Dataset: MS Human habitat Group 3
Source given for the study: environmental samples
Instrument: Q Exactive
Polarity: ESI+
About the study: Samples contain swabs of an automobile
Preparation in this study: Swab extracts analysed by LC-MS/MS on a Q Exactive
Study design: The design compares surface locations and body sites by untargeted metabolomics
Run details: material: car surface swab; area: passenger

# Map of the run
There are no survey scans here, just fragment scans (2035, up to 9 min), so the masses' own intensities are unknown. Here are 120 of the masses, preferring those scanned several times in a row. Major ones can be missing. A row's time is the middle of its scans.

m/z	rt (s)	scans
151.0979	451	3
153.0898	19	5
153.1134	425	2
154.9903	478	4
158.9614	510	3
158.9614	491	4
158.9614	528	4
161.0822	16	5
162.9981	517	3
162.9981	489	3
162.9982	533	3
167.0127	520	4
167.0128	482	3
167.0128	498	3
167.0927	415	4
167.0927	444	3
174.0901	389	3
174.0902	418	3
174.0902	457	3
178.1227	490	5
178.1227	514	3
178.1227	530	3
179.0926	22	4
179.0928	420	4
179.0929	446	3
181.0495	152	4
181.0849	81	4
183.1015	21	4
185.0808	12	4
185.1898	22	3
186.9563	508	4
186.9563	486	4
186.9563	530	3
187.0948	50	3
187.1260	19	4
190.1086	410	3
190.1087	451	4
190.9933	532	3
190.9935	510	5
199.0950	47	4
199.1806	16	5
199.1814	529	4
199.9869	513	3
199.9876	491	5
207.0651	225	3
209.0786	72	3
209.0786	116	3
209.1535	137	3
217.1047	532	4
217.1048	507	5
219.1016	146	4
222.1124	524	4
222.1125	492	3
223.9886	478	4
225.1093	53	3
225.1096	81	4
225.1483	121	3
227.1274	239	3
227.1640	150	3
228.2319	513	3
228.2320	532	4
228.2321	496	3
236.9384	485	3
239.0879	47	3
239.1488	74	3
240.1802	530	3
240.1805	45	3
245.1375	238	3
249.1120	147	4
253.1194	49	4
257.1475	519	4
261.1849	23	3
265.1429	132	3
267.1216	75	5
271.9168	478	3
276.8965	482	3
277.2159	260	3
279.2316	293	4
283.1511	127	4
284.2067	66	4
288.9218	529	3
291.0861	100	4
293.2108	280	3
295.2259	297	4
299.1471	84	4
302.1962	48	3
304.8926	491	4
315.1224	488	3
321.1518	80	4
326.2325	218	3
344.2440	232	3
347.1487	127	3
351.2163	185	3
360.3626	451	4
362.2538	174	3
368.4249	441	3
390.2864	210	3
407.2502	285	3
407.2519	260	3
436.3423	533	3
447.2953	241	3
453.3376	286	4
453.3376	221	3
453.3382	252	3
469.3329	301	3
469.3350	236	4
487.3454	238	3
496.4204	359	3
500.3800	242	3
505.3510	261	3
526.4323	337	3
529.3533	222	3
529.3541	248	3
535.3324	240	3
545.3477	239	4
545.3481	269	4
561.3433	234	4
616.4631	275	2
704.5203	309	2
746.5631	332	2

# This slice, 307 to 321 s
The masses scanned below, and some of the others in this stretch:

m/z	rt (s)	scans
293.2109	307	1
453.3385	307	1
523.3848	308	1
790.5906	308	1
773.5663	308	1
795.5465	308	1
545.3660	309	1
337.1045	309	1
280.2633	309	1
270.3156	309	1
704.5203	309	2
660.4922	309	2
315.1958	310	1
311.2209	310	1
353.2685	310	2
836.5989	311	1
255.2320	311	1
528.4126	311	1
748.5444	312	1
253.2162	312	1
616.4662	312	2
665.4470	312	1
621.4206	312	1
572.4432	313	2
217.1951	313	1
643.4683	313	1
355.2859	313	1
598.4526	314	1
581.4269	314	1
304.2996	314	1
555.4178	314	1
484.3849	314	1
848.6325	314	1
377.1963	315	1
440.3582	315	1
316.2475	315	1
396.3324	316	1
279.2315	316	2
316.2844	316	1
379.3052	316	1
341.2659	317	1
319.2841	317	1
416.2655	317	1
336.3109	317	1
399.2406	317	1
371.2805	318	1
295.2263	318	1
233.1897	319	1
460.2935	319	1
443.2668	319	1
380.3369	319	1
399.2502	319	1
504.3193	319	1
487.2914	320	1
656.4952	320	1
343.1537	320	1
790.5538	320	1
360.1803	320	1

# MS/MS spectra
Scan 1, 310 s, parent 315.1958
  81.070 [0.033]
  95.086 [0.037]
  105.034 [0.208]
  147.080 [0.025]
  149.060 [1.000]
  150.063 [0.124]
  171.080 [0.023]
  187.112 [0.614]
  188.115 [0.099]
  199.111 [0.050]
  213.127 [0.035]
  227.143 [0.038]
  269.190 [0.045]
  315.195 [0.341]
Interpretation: The ion is C20H27O3+. Confidence 1.00. Class: Prenol lipids.
Peak formulas, by exact mass: 315.195 precursor | 269.190 C19H25O+ loss of CH2O2 | 199.111 C14H15O+ | 187.112 C13H15O+ | 149.060 C9H9O2+ | 105.034 C7H5O+

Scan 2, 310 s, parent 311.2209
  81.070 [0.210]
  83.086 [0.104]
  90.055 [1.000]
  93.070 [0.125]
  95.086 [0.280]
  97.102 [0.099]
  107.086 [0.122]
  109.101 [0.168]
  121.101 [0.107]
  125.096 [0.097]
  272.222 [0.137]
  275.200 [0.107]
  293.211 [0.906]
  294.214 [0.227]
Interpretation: Ion C18H31O4+, likely [M+H]+ of C18H30O4; structure open. Confidence 0.76.
Peak formulas, by exact mass: 293.211 C18H29O3+ loss of H2O | 275.200 C18H27O2+ loss of 2 H2O | 125.096 C8H13O+ | 121.101 C9H13+ | 109.101 C8H13+ | 107.086 C8H11+ | 97.102 C7H13+ | 95.086 C7H11+ | 93.070 C7H9+ | 83.086 C6H11+ | 81.070 C6H9+

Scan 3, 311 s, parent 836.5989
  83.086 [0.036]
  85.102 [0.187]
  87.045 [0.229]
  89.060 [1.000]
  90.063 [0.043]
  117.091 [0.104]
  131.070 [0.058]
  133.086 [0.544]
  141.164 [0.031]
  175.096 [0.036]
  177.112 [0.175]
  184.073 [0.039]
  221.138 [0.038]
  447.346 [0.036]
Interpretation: Ion C40H86NO16+, likely [M+NH4]+ of C40H82O16; structure open. Confidence 0.98. Class: Organooxygen compounds.
Peak formulas, by exact mass: 177.112 C8H17O4+ | 131.070 C6H11O3+ | 117.091 C6H13O2+ | 89.060 C4H9O2+ | 87.045 C4H7O2+ | 85.102 C6H13+
Possible structures for C40H82O16 [M+NH4]+ (probability): 43% CCCCCCCCCCOCCOCCOCCOCCOCCOCCOCCOCCOCCOCCOCCOCCOCCOCCOCCO | 57% other

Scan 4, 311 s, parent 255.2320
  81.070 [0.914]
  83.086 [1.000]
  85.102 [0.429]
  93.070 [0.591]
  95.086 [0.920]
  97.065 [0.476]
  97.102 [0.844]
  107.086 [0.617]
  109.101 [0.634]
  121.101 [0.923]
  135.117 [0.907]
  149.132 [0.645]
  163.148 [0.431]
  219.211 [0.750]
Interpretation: The ion is C16H31O2+. Confidence 1.00. Class: Fatty Acyls.
Peak formulas, by exact mass: 219.211 C16H27+ loss of 2 H2O | 135.117 C10H15+ | 121.101 C9H13+ | 109.101 C8H13+ | 107.086 C8H11+ | 97.102 C7H13+ | 97.065 C6H9O+ | 95.086 C7H11+ | 93.070 C7H9+ | 85.102 C6H13+ | 83.086 C6H11+ | 81.070 C6H9+

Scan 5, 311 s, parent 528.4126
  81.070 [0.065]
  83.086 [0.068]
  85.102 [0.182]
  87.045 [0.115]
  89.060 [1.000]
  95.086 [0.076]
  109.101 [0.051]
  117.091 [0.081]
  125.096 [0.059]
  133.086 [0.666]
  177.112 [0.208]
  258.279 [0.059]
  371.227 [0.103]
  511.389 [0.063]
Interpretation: Ion C26H58NO9+, likely [M+NH4]+ of C26H54O9; structure open. Confidence 0.98. Class: Organooxygen compounds.
Peak formulas, by exact mass: 371.227 C16H35O9+ | 258.279 C16H36NO+ | 177.112 C8H17O4+ | 125.096 C8H13O+ | 117.091 C6H13O2+ | 109.101 C8H13+ | 95.086 C7H11+ | 89.060 C4H9O2+ | 87.045 C4H7O2+ | 85.102 C6H13+ | 83.086 C6H11+ | 81.070 C6H9+
Possible structures for C26H54O9 [M+NH4]+ (probability): 46% CCCCCCCCCCOCCOCCOCCOCCOCCOCCOCCOCCO | 5% CC(C)CCCCCCCOCCOCCOCCOCCOCCOCCOCCOCCO | 49% other

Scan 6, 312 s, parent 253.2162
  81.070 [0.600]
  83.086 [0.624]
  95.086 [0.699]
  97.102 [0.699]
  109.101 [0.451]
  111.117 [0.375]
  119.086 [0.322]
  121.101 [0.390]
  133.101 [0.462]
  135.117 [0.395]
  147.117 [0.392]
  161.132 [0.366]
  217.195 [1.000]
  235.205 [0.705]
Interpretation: The ion is C16H29O2+. Confidence 1.00. Class: Fatty Acyls.
Peak formulas, by exact mass: 235.205 C16H27O+ loss of H2O | 217.195 C16H25+ loss of 2 H2O | 135.117 C10H15+ | 121.101 C9H13+ | 119.086 C9H11+ | 111.117 C8H15+ | 109.101 C8H13+ | 97.102 C7H13+ | 95.086 C7H11+ | 83.086 C6H11+ | 81.070 C6H9+

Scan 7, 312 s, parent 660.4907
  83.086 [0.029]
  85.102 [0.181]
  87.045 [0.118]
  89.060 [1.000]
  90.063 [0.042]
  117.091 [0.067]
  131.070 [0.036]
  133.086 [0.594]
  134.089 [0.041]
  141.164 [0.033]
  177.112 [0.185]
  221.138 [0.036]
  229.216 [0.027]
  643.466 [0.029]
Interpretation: Tentatively CCCCCCCCCCOCCOCCOCCOCCOCCOCCOCCOCCOCCOCCOCCO or a related isomer (C32H66O12, [M+NH4]+). Confidence 0.58. Class: Organooxygen compounds.
Peak formulas, by exact mass: 177.112 C8H17O4+ | 117.091 C6H13O2+ | 89.060 C4H9O2+ | 87.045 C4H7O2+ | 85.102 C6H13+

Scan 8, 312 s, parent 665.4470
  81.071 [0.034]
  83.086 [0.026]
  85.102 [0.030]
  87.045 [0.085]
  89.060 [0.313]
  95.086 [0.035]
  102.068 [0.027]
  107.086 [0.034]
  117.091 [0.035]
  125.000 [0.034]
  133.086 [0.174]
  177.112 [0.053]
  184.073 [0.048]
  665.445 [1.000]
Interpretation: Comes out with scan 7, and together they fit one molecule, C32H66O12, as [M+NH4]+ there and [M+Na]+ here. So this ion is probably C32H66NaO12+.
Peak formulas, by exact mass: 665.445 precursor | 177.112 C8H17O4+ | 117.091 C6H13O2+ | 107.086 C8H11+ | 95.086 C7H11+ | 89.060 C4H9O2+ | 87.045 C4H7O2+ | 85.102 C6H13+ | 83.086 C6H11+ | 81.071 C6H9+

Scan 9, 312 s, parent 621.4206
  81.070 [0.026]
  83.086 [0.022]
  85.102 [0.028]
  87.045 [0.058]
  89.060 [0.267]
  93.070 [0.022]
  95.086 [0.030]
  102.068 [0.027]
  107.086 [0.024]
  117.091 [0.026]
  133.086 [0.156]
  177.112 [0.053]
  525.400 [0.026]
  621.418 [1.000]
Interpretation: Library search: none. Tentative formulas, best first: C32H61O11+ 0.77. If right, neutral C32H60O11, [M+H]+. If C32H61O11+: assigned ions: 525.400 C27H57O9+, 177.112 C8H17O4+, 117.091 C6H13O2+, 107.086 C8H11+, 95.086 C7H11+, 93.070 C7H9+, 89.060 C4H9O2+, 87.045 C4H7O2+, 85.102 C6H13+, 83.086 C6H11+, 81.070 C6H9+.

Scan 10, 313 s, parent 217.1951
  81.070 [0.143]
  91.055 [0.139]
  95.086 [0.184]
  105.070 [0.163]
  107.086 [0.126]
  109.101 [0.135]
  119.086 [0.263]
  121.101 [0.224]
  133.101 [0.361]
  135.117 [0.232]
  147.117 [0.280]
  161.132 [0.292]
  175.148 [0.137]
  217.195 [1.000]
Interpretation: The ion is C16H25+. Confidence 1.00.
Peak formulas, by exact mass: 217.195 precursor | 175.148 C13H19+ loss of C3H6 | 161.132 C12H17+ loss of C4H8 | 147.117 C11H15+ loss of C5H10 | 135.117 C10H15+ loss of C6H10 | 121.101 C9H13+ loss of C7H12 | 119.086 C9H11+ loss of C7H14 | 109.101 C8H13+ | 107.086 C8H11+ | 105.070 C8H9+ | 95.086 C7H11+ | 91.055 C7H7+ | 81.070 C6H9+

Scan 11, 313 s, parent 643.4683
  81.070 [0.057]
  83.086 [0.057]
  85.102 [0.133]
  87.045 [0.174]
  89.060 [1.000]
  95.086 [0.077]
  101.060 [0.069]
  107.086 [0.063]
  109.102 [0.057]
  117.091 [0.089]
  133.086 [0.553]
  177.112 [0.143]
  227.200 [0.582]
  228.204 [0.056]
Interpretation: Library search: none. No confident formula. By mass alone: 117.091 C6H13O2+, 109.102 C8H13+, 107.086 C8H11+, 101.060 C5H9O2+, 95.086 C7H11+, 89.060 C4H9O2+, 87.045 C4H7O2+, 85.102 C6H13+, 83.086 C6H11+, 81.070 C6H9+.

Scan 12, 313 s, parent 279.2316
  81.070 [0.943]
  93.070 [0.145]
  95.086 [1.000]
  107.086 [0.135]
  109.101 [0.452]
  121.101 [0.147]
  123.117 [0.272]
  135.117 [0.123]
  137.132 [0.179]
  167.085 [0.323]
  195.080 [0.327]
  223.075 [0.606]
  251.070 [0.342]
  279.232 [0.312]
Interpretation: The ion is C18H31O2+. Confidence 1.00.
Peak formulas, by exact mass: 279.232 precursor | 137.132 C10H17+ | 135.117 C10H15+ | 123.117 C9H15+ | 121.101 C9H13+ | 109.101 C8H13+ | 107.086 C8H11+ | 95.086 C7H11+ | 93.070 C7H9+ | 81.070 C6H9+

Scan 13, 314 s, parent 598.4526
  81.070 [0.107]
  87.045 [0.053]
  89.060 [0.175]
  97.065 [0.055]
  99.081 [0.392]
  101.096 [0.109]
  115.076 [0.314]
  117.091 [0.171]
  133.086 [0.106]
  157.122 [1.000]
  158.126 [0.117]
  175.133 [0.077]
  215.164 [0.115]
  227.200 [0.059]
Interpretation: Ion C30H64NO10+, likely [M+NH4]+ of C30H60O10; structure open. Confidence 0.89. Class: Organooxygen compounds.
Peak formulas, by exact mass: 227.200 C14H27O2+ | 215.164 C12H23O3+ | 175.133 C9H19O3+ | 157.122 C9H17O2+ | 117.091 C6H13O2+ | 115.076 C6H11O2+ | 101.096 C6H13O+ | 99.081 C6H11O+ | 97.065 C6H9O+ | 89.060 C4H9O2+ | 87.045 C4H7O2+ | 81.070 C6H9+
Possible structures for C30H60O10 [M+NH4]+ (probability): 16% C=CCOCC(C)OCC(C)OCC(C)OCC(C)OCC(C)OCC(C)OCC(C)OCC(C)OCC(C)O (in silico) | 4% C=CCOC(C)COC(C)COC(C)COC(C)COC(C)COC(C)COC(C)COC(C)COC(C)CO (in silico) | 3% 1,5,9,13,17,21,25,29,33,37-decaoxacyclotetracontane, C1COCCCOCCCOCCCOCCCOCCCOCCCOCCCOCCCOCCCOC1 | 77% other

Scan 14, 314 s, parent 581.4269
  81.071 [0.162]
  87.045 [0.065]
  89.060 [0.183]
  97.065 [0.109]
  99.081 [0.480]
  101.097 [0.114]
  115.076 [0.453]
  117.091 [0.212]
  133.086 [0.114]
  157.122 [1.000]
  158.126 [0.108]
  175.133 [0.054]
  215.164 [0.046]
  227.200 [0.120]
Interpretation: Comes out with scan 13, and the two masses fit one molecule, C30H60O10, as [M+NH4]+ there and [M+H]+ here. The ion is then C30H61O10+.
Peak formulas, by exact mass: 227.200 C14H27O2+ | 215.164 C12H23O3+ | 175.133 C9H19O3+ | 157.122 C9H17O2+ | 117.091 C6H13O2+ | 115.076 C6H11O2+ | 101.097 C6H13O+ | 99.081 C6H11O+ | 97.065 C6H9O+ | 89.060 C4H9O2+ | 87.045 C4H7O2+ | 81.071 C6H9+
Possible structures for C30H60O10 [M+H]+ (probability): 6% C=CCOCC(C)OCC(C)OCC(C)OCC(C)OCC(C)OCC(C)OCC(C)OCC(C)OCC(C)O (in silico) | 5% 1,5,9,13,17,21,25,29,33,37-decaoxacyclotetracontane, C1COCCCOCCCOCCCOCCCOCCCOCCCOCCCOCCCOCCCOC1 | 89% other

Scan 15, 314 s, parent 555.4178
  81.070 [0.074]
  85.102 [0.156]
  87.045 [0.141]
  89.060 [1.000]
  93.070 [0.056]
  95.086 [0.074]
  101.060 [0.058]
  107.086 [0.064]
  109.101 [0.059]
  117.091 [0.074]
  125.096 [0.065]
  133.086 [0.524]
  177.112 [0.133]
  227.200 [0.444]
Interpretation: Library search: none. No confident formula. By mass alone: 125.096 C8H13O+, 117.091 C6H13O2+, 109.101 C8H13+, 107.086 C8H11+, 101.060 C5H9O2+, 95.086 C7H11+, 93.070 C7H9+, 89.060 C4H9O2+, 87.045 C4H7O2+, 85.102 C6H13+, 81.070 C6H9+.

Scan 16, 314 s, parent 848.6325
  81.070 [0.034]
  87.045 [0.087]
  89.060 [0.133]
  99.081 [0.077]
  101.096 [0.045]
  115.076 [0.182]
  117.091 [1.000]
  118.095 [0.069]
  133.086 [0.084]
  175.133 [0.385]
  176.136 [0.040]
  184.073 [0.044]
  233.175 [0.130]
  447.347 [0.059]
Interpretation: Likely CC(O)COC(C)COC(C)COC(C)COC(C)COC(C)COC(C)COC(C)COC(C)COC(C)COC(C)COC(C)COC(C)COC(C)CO (C42H86O15, [M+NH4]+). Confidence 0.77. Class: Organooxygen compounds.
Peak formulas, by exact mass: 447.347 C28H47O4+ | 233.175 C12H25O4+ | 175.133 C9H19O3+ | 117.091 C6H13O2+ | 115.076 C6H11O2+ | 101.096 C6H13O+ | 99.081 C6H11O+ | 89.060 C4H9O2+ (*COC(C)CO) | 87.045 C4H7O2+
Possible structures for C42H86O15 [M+NH4]+ (probability): 77% CC(O)COC(C)COC(C)COC(C)COC(C)COC(C)COC(C)COC(C)COC(C)COC(C)COC(C)COC(C)COC(C)COC(C)CO | 23% other

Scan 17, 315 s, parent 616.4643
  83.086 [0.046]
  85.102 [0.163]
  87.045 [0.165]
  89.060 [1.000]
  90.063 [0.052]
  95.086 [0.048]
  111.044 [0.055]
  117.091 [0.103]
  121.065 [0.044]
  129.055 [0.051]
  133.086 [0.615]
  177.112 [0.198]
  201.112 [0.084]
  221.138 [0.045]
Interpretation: Tentatively CCCCCCCCCCOCCOCCOCCOCCOCCOCCOCCOCCOCCOCCO or a related isomer (C30H62O11, [M+NH4]+). Confidence 0.57. Class: Organooxygen compounds.
Peak formulas, by exact mass: 221.138 C10H21O5+ | 201.112 C10H17O4+ | 177.112 C8H17O4+ | 129.055 C6H9O3+ | 121.065 C8H9O+ | 117.091 C6H13O2+ | 111.044 C6H7O2+ | 95.086 C7H11+ | 89.060 C4H9O2+ | 87.045 C4H7O2+ | 85.102 C6H13+ | 83.086 C6H11+

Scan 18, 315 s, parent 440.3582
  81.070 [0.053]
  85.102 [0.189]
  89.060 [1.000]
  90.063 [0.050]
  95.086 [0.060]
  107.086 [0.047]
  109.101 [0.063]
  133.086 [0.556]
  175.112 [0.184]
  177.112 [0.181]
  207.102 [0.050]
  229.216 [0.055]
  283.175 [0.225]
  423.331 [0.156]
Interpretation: Ion C22H50NO7+, likely [M+NH4]+ of C22H46O7; structure open. Confidence 0.97. Class: Organooxygen compounds.
Peak formulas, by exact mass: 423.331 C22H47O7+ loss of NH3 | 283.175 C12H27O7+ | 229.216 C14H29O2+ | 177.112 C8H17O4+ | 175.112 C12H15O+ | 109.101 C8H13+ | 107.086 C8H11+ | 95.086 C7H11+ | 89.060 C4H9O2+ | 85.102 C6H13+ | 81.070 C6H9+
Possible structures for C22H46O7 [M+NH4]+ (probability): 45% CCCCCCCCCCOCCOCCOCCOCCOCCOCCO | 6% CC(C)CCCCCCCOCCOCCOCCOCCOCCOCCO | 49% other

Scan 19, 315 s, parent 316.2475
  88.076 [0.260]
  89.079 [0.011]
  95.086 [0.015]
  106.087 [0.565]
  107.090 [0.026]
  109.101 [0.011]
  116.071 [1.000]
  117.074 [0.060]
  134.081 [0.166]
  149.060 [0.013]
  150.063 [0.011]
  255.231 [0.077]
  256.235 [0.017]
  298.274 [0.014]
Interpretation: The ion is C17H34NO4+. Confidence 1.00. Class: Fatty Acyls.
Peak formulas, by exact mass: 255.231 C16H31O2+ loss of CH3NO2 | 134.081 C5H12NO3+ | 116.071 C5H10NO2+ | 106.087 C4H12NO2+ | 88.076 C4H10NO+

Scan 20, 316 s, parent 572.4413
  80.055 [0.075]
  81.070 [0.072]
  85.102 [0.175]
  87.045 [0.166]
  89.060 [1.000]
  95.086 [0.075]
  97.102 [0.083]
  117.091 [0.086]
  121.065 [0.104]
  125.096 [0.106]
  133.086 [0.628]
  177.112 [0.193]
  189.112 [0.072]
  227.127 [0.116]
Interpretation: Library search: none. No confident formula. By mass alone: 125.096 C8H13O+, 121.065 C8H9O+, 117.091 C6H13O2+, 97.102 C7H13+, 95.086 C7H11+, 89.060 C4H9O2+, 87.045 C4H7O2+, 85.102 C6H13+, 81.070 C6H9+.

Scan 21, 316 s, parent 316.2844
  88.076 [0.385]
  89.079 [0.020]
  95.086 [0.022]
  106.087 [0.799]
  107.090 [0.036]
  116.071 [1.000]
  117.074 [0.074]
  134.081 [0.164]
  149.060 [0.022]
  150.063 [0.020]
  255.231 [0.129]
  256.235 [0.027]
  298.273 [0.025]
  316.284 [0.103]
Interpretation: Ion C18H38NO3+, likely [M+H]+ of C18H37NO3; structure open. Confidence 0.98. Class: Fatty Acyls.
Peak formulas, by exact mass: 316.284 precursor | 255.231 C16H31O2+ loss of C2H7NO | 134.081 C5H12NO3+ | 116.071 C5H10NO2+ | 106.087 C4H12NO2+ | 88.076 C4H10NO+

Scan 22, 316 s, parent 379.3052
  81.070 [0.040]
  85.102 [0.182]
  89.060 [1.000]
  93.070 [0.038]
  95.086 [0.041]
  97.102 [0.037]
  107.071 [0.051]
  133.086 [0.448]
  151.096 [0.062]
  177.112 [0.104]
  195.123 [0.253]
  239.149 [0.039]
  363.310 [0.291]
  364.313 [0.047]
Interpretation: Tentatively 2-[2-[2-[2-(2-decoxyethoxy)ethoxy]ethoxy]ethoxy]ethanol, CCCCCCCCCCOCCOCCOCCOCCOCCO or a related isomer (C20H42O6, [M+H]+). Confidence 0.61. Class: Organooxygen compounds.
Peak formulas, by exact mass: 195.123 C8H19O5+ | 177.112 C8H17O4+ | 151.096 C6H15O4+ | 107.071 C4H11O3+ | 95.086 C7H11+ | 89.060 C4H9O2+ | 85.102 C6H13+

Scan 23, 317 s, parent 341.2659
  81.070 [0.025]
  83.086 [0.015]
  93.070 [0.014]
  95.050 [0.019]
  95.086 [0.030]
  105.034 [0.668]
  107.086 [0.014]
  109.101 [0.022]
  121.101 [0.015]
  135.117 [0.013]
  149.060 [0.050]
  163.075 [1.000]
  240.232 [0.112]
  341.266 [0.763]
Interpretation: The ion is C18H38NaO4+. This ion alone may not settle the call.

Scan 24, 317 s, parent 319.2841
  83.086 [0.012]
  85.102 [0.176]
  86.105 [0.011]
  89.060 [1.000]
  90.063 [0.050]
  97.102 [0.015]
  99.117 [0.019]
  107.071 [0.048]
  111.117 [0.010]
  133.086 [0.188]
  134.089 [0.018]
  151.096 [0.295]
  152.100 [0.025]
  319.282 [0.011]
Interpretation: Tentative: Triethylene Glycol Monododecyl Ether (C18H38O4, [M+H]+), C(C)CCCCCCCCCCOCCOCCOCCO, or a close isomer. Chain isomers are possible.
Peak formulas, by exact mass: 319.282 precursor | 151.096 C6H15O4+ | 111.117 C8H15+ | 107.071 C4H11O3+ | 99.117 C7H15+ | 97.102 C7H13+ | 85.102 C6H13+

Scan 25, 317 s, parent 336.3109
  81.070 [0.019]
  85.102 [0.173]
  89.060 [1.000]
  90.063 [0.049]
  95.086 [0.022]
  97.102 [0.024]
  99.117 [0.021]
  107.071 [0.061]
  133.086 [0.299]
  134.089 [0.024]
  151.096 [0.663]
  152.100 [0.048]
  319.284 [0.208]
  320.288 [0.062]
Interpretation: Appears at about the same time as scan 24, and the two masses fit one molecule, C18H38O4, as [M+H]+ there and [M+NH4]+ here. [M+NH4]+ of C18H38O4; probably Triethylene Glycol Monododecyl Ether, CCCCCCCCCCCCOCCOCCOCCO or a near isomer. Confidence 0.72. Class: Organooxygen compounds.
Peak formulas, by exact mass: 319.284 C18H39O4+ loss of NH3 | 151.096 C6H15O4+ | 107.071 C4H11O3+ | 85.102 C6H13+

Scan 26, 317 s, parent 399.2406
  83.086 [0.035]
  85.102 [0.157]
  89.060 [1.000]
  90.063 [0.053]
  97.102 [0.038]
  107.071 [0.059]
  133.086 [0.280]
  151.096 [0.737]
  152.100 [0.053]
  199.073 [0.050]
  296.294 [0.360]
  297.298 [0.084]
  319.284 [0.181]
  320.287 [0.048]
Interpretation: Tentatively 2-[2-(2-dodecoxyethoxy)ethoxy]ethyl hydrogen sulfate, CCCCCCCCCCCCOCCOCCOCCOS(=O)(=O)O or a related isomer (C18H38O7S, [M+H]+). Confidence 0.63. Class: Organic sulfuric acids and derivatives.
Peak formulas, by exact mass: 319.284 C18H39O4+ loss of SO3 | 151.096 C6H15O4+ | 107.071 C4H11O3+ | 89.060 C4H9O2+ | 85.102 C6H13+

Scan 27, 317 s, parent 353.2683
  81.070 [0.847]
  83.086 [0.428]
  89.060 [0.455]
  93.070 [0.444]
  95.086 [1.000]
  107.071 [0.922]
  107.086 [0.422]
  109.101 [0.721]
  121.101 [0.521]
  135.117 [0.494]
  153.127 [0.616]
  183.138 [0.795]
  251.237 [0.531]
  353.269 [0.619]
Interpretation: The ion is C21H37O4+. Confidence 1.00.
Peak formulas, by exact mass: 353.269 precursor | 251.237 C17H31O+ | 183.138 C11H19O2+ | 153.127 C10H17O+ | 135.117 C10H15+ | 121.101 C9H13+ | 109.101 C8H13+ | 107.086 C8H11+ | 107.071 C4H11O3+ | 95.086 C7H11+ | 93.070 C7H9+ | 83.086 C6H11+ | 81.070 C6H9+

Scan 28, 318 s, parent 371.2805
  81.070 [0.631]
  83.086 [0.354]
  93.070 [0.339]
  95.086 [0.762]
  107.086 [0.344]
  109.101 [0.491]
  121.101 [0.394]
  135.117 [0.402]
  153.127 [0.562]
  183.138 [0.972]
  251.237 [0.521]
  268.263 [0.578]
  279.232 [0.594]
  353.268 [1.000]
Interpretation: Ion C21H39O5+, likely [M+H]+ of C21H38O5; structure open. Confidence 0.87.
Peak formulas, by exact mass: 353.268 C21H37O4+ loss of H2O | 279.232 C18H31O2+ loss of C3H8O3 | 251.237 C17H31O+ | 183.138 C11H19O2+ | 153.127 C10H17O+ | 135.117 C10H15+ | 121.101 C9H13+ | 109.101 C8H13+ | 107.086 C8H11+ | 95.086 C7H11+ | 93.070 C7H9+ | 83.086 C6H11+ | 81.070 C6H9+

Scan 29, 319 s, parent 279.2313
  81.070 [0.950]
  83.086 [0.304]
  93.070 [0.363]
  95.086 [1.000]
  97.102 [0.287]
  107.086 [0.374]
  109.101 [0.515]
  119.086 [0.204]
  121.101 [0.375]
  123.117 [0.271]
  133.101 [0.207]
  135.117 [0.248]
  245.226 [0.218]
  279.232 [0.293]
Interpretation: The ion is C18H31O2+. Confidence 1.00. Class: Fatty Acyls.
Peak formulas, by exact mass: 279.232 precursor | 135.117 C10H15+ | 123.117 C9H15+ | 121.101 C9H13+ | 119.086 C9H11+ | 109.101 C8H13+ | 107.086 C8H11+ | 97.102 C7H13+ | 95.086 C7H11+ | 93.070 C7H9+ | 83.086 C6H11+ | 81.070 C6H9+

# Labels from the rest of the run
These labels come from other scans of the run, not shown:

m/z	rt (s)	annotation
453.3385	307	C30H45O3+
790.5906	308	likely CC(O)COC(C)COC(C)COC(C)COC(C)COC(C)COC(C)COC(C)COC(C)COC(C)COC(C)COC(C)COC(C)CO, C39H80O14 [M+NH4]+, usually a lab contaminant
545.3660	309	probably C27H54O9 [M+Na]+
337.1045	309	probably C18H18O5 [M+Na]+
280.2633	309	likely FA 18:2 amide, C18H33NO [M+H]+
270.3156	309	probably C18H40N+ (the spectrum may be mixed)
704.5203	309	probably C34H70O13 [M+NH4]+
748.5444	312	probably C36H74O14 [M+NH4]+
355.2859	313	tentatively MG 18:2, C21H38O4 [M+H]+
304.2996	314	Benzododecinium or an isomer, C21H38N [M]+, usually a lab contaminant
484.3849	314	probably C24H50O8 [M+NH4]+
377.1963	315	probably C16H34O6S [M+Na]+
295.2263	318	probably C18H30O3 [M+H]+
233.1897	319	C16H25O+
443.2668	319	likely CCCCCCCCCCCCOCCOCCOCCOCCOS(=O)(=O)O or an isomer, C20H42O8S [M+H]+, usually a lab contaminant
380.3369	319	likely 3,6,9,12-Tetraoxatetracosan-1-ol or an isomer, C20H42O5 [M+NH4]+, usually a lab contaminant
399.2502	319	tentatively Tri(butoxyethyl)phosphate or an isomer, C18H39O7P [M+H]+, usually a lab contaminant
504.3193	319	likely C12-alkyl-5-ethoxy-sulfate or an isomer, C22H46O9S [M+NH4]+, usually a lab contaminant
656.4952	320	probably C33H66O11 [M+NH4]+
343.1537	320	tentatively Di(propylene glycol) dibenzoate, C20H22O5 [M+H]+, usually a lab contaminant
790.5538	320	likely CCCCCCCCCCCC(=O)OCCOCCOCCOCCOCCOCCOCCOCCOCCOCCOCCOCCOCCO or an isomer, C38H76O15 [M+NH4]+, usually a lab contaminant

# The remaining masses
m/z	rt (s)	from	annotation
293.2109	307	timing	probably [M+H-H2O]+ of the molecule that gives 311.2209 (C18H30O4)
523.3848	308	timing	probably [M+H]+ of the molecule that gives 545.3660 (C27H54O9)
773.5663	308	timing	probably [M+H]+ of the molecule that gives 790.5906 (C39H80O14), usually a lab contaminant
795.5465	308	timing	probably [M+Na]+ of the molecule that gives 790.5906 (C39H80O14), usually a lab contaminant
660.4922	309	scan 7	tentatively CCCCCCCCCCOCCOCCOCCOCCOCCOCCOCCOCCOCCOCCOCCO or an isomer, C32H66O12 [M+NH4]+, usually a lab contaminant
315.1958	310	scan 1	C20H27O3+
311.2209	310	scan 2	probably C18H30O4 [M+H]+
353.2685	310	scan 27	C21H37O4+
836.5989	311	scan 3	probably C40H82O16 [M+NH4]+
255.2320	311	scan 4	C16H31O2+
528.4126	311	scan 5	probably C26H54O9 [M+NH4]+
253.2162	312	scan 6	C16H29O2+
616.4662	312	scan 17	tentatively CCCCCCCCCCOCCOCCOCCOCCOCCOCCOCCOCCOCCOCCO or an isomer, C30H62O11 [M+NH4]+, usually a lab contaminant
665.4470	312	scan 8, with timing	probably [M+Na]+ of the molecule that gives 660.4922 (tentatively CCCCCCCCCCOCCOCCOCCOCCOCCOCCOCCOCCOCCOCCOCCO or an isomer), usually a lab contaminant
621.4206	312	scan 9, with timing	probably [M+Na]+ of the molecule that gives 616.4662 (tentatively CCCCCCCCCCOCCOCCOCCOCCOCCOCCOCCOCCOCCOCCO or an isomer), usually a lab contaminant
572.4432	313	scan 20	unassigned
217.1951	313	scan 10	C16H25+
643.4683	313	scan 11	unassigned
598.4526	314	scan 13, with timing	probably [M+NH4]+ of the molecule that gives 581.4269 (C30H60O10)
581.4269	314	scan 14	probably C30H60O10 [M+H]+
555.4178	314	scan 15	unassigned
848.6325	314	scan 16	likely CC(O)COC(C)COC(C)COC(C)COC(C)COC(C)COC(C)COC(C)COC(C)COC(C)COC(C)COC(C)COC(C)COC(C)CO, C42H86O15 [M+NH4]+, usually a lab contaminant
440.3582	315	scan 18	probably C22H46O7 [M+NH4]+
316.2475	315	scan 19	C17H34NO4+
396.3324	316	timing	probably [M+NH4]+ of the molecule that gives 379.3052 (C20H42O6), usually a lab contaminant
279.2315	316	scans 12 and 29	C18H31O2+
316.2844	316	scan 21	probably C18H37NO3 [M+H]+
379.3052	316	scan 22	tentatively 2-[2-[2-[2-(2-decoxyethoxy)ethoxy]ethoxy]ethoxy]ethanol or an isomer, C20H42O6 [M+H]+, usually a lab contaminant
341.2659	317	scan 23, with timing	probably [M+Na]+ of the molecule that gives 336.3109 (likely Triethylene Glycol Monododecyl Ether or an isomer), usually a lab contaminant
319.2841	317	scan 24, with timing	probably [M+H]+ of the molecule that gives 336.3109 (likely Triethylene Glycol Monododecyl Ether or an isomer), usually a lab contaminant
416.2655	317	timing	probably [M+NH4]+ of the molecule that gives 399.2406 (C18H38O7S), usually a lab contaminant
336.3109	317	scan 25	likely Triethylene Glycol Monododecyl Ether or an isomer, C18H38O4 [M+NH4]+, usually a lab contaminant
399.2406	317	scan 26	tentatively 2-[2-(2-dodecoxyethoxy)ethoxy]ethyl hydrogen sulfate or an isomer, C18H38O7S [M+H]+, usually a lab contaminant
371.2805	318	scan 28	probably C21H38O5 [M+H]+
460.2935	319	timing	probably [M+NH4]+ of the molecule that gives 443.2668 (likely CCCCCCCCCCCCOCCOCCOCCOCCOS(=O)(=O)O or an isomer), usually a lab contaminant
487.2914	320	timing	probably [M+H]+ of the molecule that gives 504.3193 (likely C12-alkyl-5-ethoxy-sulfate or an isomer), usually a lab contaminant
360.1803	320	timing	probably [M+NH4]+ of the molecule that gives 343.1537 (tentatively Di(propylene glycol) dibenzoate), usually a lab contaminant

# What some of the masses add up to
- At 308 s, 3 masses probably come from one molecule, likely CC(O)COC(C)COC(C)COC(C)COC(C)COC(C)COC(C)COC(C)COC(C)COC(C)COC(C)COC(C)COC(C)CO (C39H80O14), usually a lab contaminant: 790.5906 [M+NH4]+, 773.5663 [M+H]+ and 795.5465 [M+Na]+.
- At 309 s, 2 masses probably come from one molecule, C27H54O9: 545.3660 [M+Na]+ and 523.3848 [M+H]+.
- At 309 s, 2 masses probably come from one molecule, tentatively CCCCCCCCCCOCCOCCOCCOCCOCCOCCOCCOCCOCCOCCOCCO or an isomer (C32H66O12), usually a lab contaminant: 660.4922 [M+NH4]+ and 665.4470 [M+Na]+.
- At 310 s, 2 masses probably come from one molecule, C18H30O4: 311.2209 [M+H]+ and 293.2109 [M+H-H2O]+.
- At 312 s, 2 masses probably come from one molecule, tentatively CCCCCCCCCCOCCOCCOCCOCCOCCOCCOCCOCCOCCOCCO or an isomer (C30H62O11), usually a lab contaminant: 616.4662 [M+NH4]+ and 621.4206 [M+Na]+.
- At 314 s, 2 masses probably come from one molecule, C30H60O10: 581.4269 [M+H]+ and 598.4526 [M+NH4]+.
- At 316 s, 2 masses probably come from one molecule, tentatively 2-[2-[2-[2-(2-decoxyethoxy)ethoxy]ethoxy]ethoxy]ethanol or an isomer (C20H42O6), usually a lab contaminant: 379.3052 [M+H]+ and 396.3324 [M+NH4]+.
- At 317 s, 3 masses probably come from one molecule, likely Triethylene Glycol Monododecyl Ether or an isomer (C18H38O4), usually a lab contaminant: 336.3109 [M+NH4]+, 319.2841 [M+H]+ and 341.2659 [M+Na]+.
- At 317 s, 2 masses probably come from one molecule, tentatively 2-[2-(2-dodecoxyethoxy)ethoxy]ethyl hydrogen sulfate or an isomer (C18H38O7S), usually a lab contaminant: 399.2406 [M+H]+ and 416.2655 [M+NH4]+.
- At 319 s, 2 masses probably come from one molecule, likely CCCCCCCCCCCCOCCOCCOCCOCCOS(=O)(=O)O or an isomer (C20H42O8S), usually a lab contaminant: 443.2668 [M+H]+ and 460.2935 [M+NH4]+.
- At 319 s, 2 masses probably come from one molecule, likely C12-alkyl-5-ethoxy-sulfate or an isomer (C22H46O9S), usually a lab contaminant: 504.3193 [M+NH4]+ and 487.2914 [M+H]+.
- At 320 s, 2 masses probably come from one molecule, tentatively Di(propylene glycol) dibenzoate (C20H22O5), usually a lab contaminant: 343.1537 [M+H]+ and 360.1803 [M+NH4]+.